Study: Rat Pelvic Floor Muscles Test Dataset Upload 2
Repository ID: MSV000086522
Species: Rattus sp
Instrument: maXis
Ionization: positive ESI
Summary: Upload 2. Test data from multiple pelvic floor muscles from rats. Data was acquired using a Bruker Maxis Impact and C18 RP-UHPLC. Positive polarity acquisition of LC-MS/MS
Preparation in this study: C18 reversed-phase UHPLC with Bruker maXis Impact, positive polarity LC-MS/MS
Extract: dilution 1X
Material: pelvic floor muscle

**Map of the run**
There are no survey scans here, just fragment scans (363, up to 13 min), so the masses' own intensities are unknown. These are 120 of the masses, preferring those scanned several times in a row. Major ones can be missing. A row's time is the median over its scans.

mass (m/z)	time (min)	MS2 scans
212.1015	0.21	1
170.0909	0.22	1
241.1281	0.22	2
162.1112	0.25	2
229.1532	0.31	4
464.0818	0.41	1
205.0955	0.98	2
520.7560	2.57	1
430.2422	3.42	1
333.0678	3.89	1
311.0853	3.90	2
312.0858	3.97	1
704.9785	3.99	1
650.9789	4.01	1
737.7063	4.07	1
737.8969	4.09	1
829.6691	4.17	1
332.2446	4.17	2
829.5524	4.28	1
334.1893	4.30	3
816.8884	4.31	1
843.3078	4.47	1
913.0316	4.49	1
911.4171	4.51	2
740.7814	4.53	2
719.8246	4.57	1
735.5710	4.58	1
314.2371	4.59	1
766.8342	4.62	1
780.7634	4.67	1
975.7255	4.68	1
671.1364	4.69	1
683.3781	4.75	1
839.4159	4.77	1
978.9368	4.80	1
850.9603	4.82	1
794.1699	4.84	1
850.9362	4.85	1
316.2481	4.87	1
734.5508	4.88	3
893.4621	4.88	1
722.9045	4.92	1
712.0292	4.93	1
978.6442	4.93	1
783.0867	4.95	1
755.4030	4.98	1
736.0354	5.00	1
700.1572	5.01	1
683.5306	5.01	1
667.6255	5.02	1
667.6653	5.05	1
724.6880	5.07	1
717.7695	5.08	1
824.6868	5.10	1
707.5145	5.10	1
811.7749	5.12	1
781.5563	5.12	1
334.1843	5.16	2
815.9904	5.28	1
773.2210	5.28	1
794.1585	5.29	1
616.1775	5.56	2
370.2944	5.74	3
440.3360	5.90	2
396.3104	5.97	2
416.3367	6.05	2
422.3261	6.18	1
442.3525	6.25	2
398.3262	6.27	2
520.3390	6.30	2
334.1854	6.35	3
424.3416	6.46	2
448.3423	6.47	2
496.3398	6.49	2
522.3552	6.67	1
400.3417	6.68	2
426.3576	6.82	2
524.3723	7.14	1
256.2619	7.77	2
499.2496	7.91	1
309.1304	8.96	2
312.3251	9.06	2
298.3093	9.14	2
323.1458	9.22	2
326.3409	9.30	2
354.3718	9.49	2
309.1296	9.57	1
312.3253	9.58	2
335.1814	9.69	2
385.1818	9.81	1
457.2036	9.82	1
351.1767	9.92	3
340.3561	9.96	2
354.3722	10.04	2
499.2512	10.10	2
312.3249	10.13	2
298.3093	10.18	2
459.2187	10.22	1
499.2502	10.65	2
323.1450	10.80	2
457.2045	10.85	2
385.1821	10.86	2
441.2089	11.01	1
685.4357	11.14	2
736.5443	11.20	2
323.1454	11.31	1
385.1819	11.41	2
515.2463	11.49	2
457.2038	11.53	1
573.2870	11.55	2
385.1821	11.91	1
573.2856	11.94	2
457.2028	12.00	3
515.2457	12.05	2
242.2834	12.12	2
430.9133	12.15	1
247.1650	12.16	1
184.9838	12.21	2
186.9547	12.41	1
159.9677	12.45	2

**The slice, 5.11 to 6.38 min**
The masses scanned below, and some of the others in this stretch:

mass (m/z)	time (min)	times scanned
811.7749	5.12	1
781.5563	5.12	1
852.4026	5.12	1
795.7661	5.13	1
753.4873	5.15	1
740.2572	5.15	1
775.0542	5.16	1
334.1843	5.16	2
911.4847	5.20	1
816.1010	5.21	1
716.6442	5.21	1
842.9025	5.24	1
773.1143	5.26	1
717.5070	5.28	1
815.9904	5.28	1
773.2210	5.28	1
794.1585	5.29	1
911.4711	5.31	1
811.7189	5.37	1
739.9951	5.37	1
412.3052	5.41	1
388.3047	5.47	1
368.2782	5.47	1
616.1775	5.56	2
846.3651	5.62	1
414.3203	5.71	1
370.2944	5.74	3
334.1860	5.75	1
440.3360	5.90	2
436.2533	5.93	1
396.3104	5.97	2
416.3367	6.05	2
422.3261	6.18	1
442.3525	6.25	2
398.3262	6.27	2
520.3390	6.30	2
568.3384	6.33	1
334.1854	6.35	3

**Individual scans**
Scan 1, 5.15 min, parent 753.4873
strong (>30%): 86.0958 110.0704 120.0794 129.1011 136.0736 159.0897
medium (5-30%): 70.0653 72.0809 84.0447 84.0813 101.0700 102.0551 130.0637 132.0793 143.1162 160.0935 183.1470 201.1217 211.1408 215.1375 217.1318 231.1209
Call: By mass alone: 102.0551 C4H8NO2+, 101.0700 C4H9N2O+, 86.0958 C5H12N+, 84.0813 C5H10N+, 84.0447 C4H6NO+, 72.0809 C4H10N+, 70.0653 C4H8N+. Often a marker: 86.0958 (leucine or isoleucine immonium), 84.0813 (lysine or pipecolate immonium), 84.0447 (glutamate or glutamine fragment); isomers are possible. No confident formula. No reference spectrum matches.

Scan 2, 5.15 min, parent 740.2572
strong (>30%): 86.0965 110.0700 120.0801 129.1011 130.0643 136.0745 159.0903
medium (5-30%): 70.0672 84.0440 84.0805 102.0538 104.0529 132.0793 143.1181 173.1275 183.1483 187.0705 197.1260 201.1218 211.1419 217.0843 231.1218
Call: By mass alone: 130.0643 C9H8N+, 102.0538 C4H8NO2+, 86.0965 C5H12N+, 84.0805 C5H10N+, 84.0440 C4H6NO+. Often a marker: 130.0643 (indole methylene), 86.0965 (leucine or isoleucine immonium), 84.0805 (lysine or pipecolate immonium); isomers are possible. No confident formula. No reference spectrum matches.

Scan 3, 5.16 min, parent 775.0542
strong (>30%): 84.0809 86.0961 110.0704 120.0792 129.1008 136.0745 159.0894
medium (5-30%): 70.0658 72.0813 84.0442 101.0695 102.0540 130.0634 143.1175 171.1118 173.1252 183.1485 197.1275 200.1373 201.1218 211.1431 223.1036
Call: By mass alone: 143.1175 C7H15N2O+, 102.0540 C4H8NO2+, 101.0695 C4H9N2O+, 86.0961 C5H12N+, 84.0809 C5H10N+, 84.0442 C4H6NO+, 72.0813 C4H10N+, 70.0658 C4H8N+. Often a marker: 86.0961 (leucine or isoleucine immonium), 84.0809 (lysine or pipecolate immonium), 84.0442 (glutamate or glutamine fragment); isomers are possible. No confident formula. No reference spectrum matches.

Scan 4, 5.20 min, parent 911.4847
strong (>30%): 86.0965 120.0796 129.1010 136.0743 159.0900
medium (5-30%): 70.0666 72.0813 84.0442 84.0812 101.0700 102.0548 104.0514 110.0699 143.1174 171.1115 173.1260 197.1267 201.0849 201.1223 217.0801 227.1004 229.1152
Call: By mass alone: 102.0548 C4H8NO2+, 101.0700 C4H9N2O+, 86.0965 C5H12N+, 84.0812 C5H10N+, 84.0442 C4H6NO+, 72.0813 C4H10N+. Often a marker: 86.0965 (leucine or isoleucine immonium), 84.0812 (lysine or pipecolate immonium), 84.0442 (glutamate or glutamine fragment); isomers are possible. No confident formula. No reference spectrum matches.

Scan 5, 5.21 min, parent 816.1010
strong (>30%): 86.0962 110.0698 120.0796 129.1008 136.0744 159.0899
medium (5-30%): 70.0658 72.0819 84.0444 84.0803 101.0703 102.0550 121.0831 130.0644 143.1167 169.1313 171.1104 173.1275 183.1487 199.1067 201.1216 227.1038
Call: By mass alone: 130.0644 C9H8N+, 102.0550 C4H8NO2+, 101.0703 C4H9N2O+, 86.0962 C5H12N+, 84.0803 C5H10N+, 84.0444 C4H6NO+, 70.0658 C4H8N+. Often a marker: 86.0962 (leucine or isoleucine immonium), 84.0803 (lysine or pipecolate immonium), 84.0444 (glutamate or glutamine fragment); isomers are possible. No confident formula. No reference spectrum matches.

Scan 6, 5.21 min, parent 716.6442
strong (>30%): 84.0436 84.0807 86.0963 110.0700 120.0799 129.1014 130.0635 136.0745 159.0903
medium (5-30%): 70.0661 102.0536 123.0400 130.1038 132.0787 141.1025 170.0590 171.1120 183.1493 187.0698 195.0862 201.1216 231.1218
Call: By mass alone: 102.0536 C4H8NO2+, 86.0963 C5H12N+, 84.0807 C5H10N+, 84.0436 C4H6NO+. Often a marker: 86.0963 (leucine or isoleucine immonium), 84.0807 (lysine or pipecolate immonium), 84.0436 (glutamate or glutamine fragment); isomers are possible. No confident formula. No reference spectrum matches.

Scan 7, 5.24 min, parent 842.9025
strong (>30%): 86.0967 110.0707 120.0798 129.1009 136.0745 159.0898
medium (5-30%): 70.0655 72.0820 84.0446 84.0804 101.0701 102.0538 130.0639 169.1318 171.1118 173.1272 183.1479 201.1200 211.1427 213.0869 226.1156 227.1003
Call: By mass alone: 130.0639 C9H8N+, 102.0538 C4H8NO2+, 101.0701 C4H9N2O+, 86.0967 C5H12N+, 84.0804 C5H10N+, 84.0446 C4H6NO+, 70.0655 C4H8N+. Often a marker: 130.0639 (indole methylene), 86.0967 (leucine or isoleucine immonium), 84.0804 (lysine or pipecolate immonium); isomers are possible. No confident formula. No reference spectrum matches.

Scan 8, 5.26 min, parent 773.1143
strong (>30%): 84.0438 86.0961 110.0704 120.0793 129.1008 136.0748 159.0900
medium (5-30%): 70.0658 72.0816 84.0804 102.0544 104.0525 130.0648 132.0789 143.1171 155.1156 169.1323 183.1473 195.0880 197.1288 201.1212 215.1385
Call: By mass alone: 130.0648 C9H8N+, 102.0544 C4H8NO2+, 86.0961 C5H12N+, 84.0804 C5H10N+, 84.0438 C4H6NO+, 70.0658 C4H8N+. Often a marker: 130.0648 (indole methylene), 86.0961 (leucine or isoleucine immonium), 84.0804 (lysine or pipecolate immonium); isomers are possible. No confident formula. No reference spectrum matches.

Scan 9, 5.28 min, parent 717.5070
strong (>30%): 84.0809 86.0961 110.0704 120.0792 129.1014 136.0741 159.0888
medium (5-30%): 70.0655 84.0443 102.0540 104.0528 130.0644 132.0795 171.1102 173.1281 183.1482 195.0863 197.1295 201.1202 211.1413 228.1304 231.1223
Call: By mass alone: 132.0795 C9H10N+, 130.0644 C9H8N+, 102.0540 C4H8NO2+, 86.0961 C5H12N+, 84.0809 C5H10N+, 84.0443 C4H6NO+, 70.0655 C4H8N+. Often a marker: 130.0644 (indole methylene), 86.0961 (leucine or isoleucine immonium), 84.0809 (lysine or pipecolate immonium); isomers are possible. No confident formula. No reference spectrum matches.

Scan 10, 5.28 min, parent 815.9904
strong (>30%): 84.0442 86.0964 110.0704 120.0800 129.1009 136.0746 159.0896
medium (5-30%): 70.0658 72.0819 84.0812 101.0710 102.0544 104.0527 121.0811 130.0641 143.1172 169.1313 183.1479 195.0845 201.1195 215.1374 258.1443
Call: By mass alone: 130.0641 C9H8N+, 102.0544 C4H8NO2+, 101.0710 C4H9N2O+, 86.0964 C5H12N+, 84.0812 C5H10N+, 84.0442 C4H6NO+, 70.0658 C4H8N+. Often a marker: 130.0641 (indole methylene), 86.0964 (leucine or isoleucine immonium), 84.0812 (lysine or pipecolate immonium); isomers are possible. No confident formula. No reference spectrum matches.

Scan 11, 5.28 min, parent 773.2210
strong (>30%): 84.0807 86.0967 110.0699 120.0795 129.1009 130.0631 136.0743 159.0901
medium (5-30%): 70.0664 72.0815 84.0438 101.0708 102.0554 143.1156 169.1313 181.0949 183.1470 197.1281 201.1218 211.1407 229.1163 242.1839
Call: By mass alone: 159.0901 C10H11N2+, 102.0554 C4H8NO2+, 101.0708 C4H9N2O+, 86.0967 C5H12N+, 84.0807 C5H10N+, 84.0438 C4H6NO+, 72.0815 C4H10N+. Often a marker: 159.0901 (tryptophan immonium), 86.0967 (leucine or isoleucine immonium), 84.0807 (lysine or pipecolate immonium); isomers are possible. No confident formula. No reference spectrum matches.

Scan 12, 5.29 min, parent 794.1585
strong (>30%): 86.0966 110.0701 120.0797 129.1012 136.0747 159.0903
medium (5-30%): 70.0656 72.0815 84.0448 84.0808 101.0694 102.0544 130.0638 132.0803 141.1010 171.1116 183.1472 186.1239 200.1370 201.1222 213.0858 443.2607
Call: By mass alone: 132.0803 C9H10N+, 130.0638 C9H8N+, 102.0544 C4H8NO2+, 101.0694 C4H9N2O+, 86.0966 C5H12N+, 84.0808 C5H10N+, 84.0448 C4H6NO+, 72.0815 C4H10N+, 70.0656 C4H8N+. Often a marker: 130.0638 (indole methylene), 86.0966 (leucine or isoleucine immonium), 84.0808 (lysine or pipecolate immonium); isomers are possible. No confident formula. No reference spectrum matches.

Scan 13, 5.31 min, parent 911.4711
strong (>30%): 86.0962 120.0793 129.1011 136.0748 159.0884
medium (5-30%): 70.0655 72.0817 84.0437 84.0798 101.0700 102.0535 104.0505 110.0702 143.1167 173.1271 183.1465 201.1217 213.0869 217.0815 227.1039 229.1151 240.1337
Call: By mass alone: 102.0535 C4H8NO2+, 101.0700 C4H9N2O+, 86.0962 C5H12N+, 84.0798 C5H10N+, 84.0437 C4H6NO+, 70.0655 C4H8N+. Often a marker: 86.0962 (leucine or isoleucine immonium), 84.0798 (lysine or pipecolate immonium), 84.0437 (glutamate or glutamine fragment); isomers are possible. No confident formula. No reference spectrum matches.

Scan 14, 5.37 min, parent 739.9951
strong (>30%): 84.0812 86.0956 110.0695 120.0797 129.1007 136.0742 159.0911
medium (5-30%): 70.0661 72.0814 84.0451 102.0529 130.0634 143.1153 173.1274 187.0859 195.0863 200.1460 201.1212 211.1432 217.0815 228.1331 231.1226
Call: By mass alone: 102.0529 C4H8NO2+, 86.0956 C5H12N+, 84.0812 C5H10N+, 84.0451 C4H6NO+, 72.0814 C4H10N+. Often a marker: 86.0956 (leucine or isoleucine immonium), 84.0812 (lysine or pipecolate immonium), 84.0451 (glutamate or glutamine fragment); isomers are possible. No confident formula. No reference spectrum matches.

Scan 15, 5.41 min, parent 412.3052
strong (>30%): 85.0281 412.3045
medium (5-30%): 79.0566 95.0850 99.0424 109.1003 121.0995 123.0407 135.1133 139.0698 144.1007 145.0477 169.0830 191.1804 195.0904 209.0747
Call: Fragments are those of a acylcarnitine. Mass fits CAR 16:2;O, C23H41NO5, as [M+H]+.
Peak assignments:
m/z 412.3045 C23H42NO5+ (precursor)
m/z 145.0477 C6H9O4+
m/z 144.1007 C7H14NO2+
m/z 121.0995 C9H13+
m/z 109.1003 C8H13+
m/z 99.0424 C5H7O2+
m/z 95.0850 C7H11+
m/z 85.0281 C4H5O2+

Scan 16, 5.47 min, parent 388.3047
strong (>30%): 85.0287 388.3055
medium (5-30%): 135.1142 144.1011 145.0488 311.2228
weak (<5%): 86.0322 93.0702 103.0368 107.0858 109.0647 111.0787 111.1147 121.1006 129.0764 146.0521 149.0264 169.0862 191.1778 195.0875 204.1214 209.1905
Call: CAR 14:0;O, C21H41NO5, [M+H]+; acylcarnitine by its class-specific fragments.
Peak assignments:
m/z 388.3055 C21H42NO5+ (precursor)
m/z 204.1214 C9H18NO4+
m/z 145.0488 C6H9O4+
m/z 144.1011 C7H14NO2+
m/z 121.1006 C9H13+
m/z 85.0287 C4H5O2+

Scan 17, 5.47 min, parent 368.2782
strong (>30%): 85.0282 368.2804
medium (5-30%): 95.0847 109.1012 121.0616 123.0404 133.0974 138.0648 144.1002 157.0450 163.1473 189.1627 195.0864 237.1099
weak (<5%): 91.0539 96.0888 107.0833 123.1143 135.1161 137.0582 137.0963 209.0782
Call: Candidate ion formulas, none certain: C21H38NO4+, score 0.68. Under C21H38NO4+: assigned product ions: 189.1627 C14H21+, 163.1473 C12H19+, 137.0963 C9H13O+, 137.0582 C8H9O2+, 135.1161 C10H15+, 109.1012 C8H13+, 95.0847 C7H11+, 85.0282 C4H5O2+. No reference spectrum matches.

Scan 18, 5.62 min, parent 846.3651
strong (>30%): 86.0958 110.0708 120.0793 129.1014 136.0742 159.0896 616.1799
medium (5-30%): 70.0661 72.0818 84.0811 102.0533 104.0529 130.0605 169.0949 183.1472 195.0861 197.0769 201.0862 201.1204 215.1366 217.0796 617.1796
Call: By mass alone: 102.0533 C4H8NO2+, 86.0958 C5H12N+, 84.0811 C5H10N+. Often a marker: 86.0958 (leucine or isoleucine immonium), 84.0811 (lysine or pipecolate immonium); isomers are possible. No confident formula. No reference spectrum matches.

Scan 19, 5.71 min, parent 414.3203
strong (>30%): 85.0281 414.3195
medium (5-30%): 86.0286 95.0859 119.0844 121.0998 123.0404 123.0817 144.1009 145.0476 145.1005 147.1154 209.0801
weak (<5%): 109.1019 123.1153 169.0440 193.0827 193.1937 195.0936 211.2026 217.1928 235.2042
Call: Level 3: CAR 16:1;O | C23H43NO5 | [M+H]+. The places of the oxygens and of any double bond are not determined.
Peak assignments:
m/z 414.3195 C23H44NO5+ (precursor)
m/z 235.2042 C16H27O+
m/z 217.1928 C16H25+
m/z 211.2026 C14H27O+
m/z 209.0801 C11H13O4+
m/z 193.1937 C14H25+
m/z 147.1154 C11H15+
m/z 145.1005 C11H13+
m/z 145.0476 C6H9O4+
m/z 144.1009 C7H14NO2+
m/z 123.1153 C9H15+
m/z 121.0998 C9H13+
m/z 119.0844 C9H11+
m/z 95.0859 C7H11+
m/z 85.0281 C4H5O2+

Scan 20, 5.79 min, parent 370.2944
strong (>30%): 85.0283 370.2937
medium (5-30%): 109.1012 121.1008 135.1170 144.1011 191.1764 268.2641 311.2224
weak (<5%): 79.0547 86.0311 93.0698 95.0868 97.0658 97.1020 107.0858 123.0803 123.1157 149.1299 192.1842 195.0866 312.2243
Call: Level 3: CAR 14:1 | C21H39NO4 | [M+H]+.
Peak assignments:
m/z 370.2937 C21H40NO4+ (precursor)
m/z 191.1764 C14H23+
m/z 144.1011 C7H14NO2+
m/z 135.1170 C10H15+
m/z 121.1008 C9H13+
m/z 109.1012 C8H13+
m/z 107.0858 C8H11+
m/z 93.0698 C7H9+
m/z 85.0283 C4H5O2+

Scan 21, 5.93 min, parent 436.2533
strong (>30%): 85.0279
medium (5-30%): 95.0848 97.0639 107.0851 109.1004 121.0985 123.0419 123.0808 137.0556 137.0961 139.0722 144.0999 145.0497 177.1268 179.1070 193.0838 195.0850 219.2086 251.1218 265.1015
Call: By mass alone: 137.0961 C9H13O+, 123.0808 C8H11O+, 109.1004 C8H13+, 107.0851 C8H11+, 95.0848 C7H11+, 85.0279 C4H5O2+. No confident formula. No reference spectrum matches.

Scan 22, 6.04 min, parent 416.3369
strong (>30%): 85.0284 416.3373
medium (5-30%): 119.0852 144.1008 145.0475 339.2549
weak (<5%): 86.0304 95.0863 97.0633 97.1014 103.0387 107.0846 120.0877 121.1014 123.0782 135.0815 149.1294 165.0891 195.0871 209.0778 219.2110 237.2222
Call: A weak lead: CAR 16:0;O, C23H45NO5, [M+H]+. Confidence 0.65.
Peak assignments:
m/z 416.3373 C23H46NO5+ (precursor)
m/z 145.0475 C6H9O4+
m/z 144.1008 C7H14NO2+
m/z 119.0852 C9H11+
m/z 103.0387 C4H7O3+
m/z 85.0284 C4H5O2+

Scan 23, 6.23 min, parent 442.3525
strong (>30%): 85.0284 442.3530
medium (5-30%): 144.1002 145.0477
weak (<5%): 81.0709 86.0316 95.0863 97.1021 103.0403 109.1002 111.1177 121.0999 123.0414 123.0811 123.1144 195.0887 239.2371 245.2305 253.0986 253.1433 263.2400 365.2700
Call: Ion C25H48NO5+, likely [M+H]+ of C25H47NO5; structure open. Confidence 0.89.
Peak assignments:
m/z 442.3530 C25H48NO5+ (precursor)
m/z 145.0477 C6H9O4+
m/z 144.1002 C7H14NO2+
m/z 109.1002 C8H13+
m/z 85.0284 C4H5O2+

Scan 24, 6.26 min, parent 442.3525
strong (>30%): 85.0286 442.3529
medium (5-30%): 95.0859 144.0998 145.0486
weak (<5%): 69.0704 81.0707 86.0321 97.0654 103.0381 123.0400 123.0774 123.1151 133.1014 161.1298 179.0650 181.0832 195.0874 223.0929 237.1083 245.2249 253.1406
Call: Ion C25H48NO5+, likely [M+H]+ of C25H47NO5; structure open. Confidence 0.88.
Peak assignments:
m/z 442.3529 C25H48NO5+ (precursor)
m/z 237.1083 C13H17O4+
m/z 223.0929 C12H15O4+
m/z 145.0486 C6H9O4+
m/z 144.0998 C7H14NO2+
m/z 123.1151 C9H15+
m/z 95.0859 C7H11+
m/z 85.0286 C4H5O2+

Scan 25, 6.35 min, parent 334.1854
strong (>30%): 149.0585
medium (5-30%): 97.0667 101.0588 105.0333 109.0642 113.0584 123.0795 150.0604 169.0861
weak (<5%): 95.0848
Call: No confident formula. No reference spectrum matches.

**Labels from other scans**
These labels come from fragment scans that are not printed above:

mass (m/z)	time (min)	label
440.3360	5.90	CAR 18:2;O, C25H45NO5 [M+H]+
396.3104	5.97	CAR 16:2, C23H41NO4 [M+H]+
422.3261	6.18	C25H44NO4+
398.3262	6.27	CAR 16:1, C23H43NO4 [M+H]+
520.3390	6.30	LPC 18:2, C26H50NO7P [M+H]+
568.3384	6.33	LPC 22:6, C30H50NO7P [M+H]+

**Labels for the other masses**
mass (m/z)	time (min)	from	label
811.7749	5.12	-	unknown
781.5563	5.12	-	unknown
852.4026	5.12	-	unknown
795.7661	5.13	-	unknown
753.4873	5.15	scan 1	unknown
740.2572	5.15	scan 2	unknown
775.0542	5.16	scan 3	unknown
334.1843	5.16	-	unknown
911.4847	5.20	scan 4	unknown
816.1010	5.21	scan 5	unknown
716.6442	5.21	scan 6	unknown
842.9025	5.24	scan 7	unknown
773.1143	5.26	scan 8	unknown
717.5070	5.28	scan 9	unknown
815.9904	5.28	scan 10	unknown
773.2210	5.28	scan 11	unknown
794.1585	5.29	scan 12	unknown
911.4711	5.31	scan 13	unknown
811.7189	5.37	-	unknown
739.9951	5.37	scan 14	unknown
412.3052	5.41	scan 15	CAR 16:2;O, C23H41NO5 [M+H]+
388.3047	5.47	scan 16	CAR 14:0;O, C21H41NO5 [M+H]+
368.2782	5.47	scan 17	unknown
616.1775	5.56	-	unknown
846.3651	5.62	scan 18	unknown
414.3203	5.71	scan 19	CAR 16:1;O, C23H43NO5 [M+H]+
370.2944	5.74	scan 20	CAR 14:1, C21H39NO4 [M+H]+
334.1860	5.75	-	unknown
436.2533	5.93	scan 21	unknown
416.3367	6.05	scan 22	tentatively CAR 16:0;O, C23H45NO5 [M+H]+
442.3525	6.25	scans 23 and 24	probably C25H47NO5 [M+H]+
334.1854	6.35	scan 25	unknown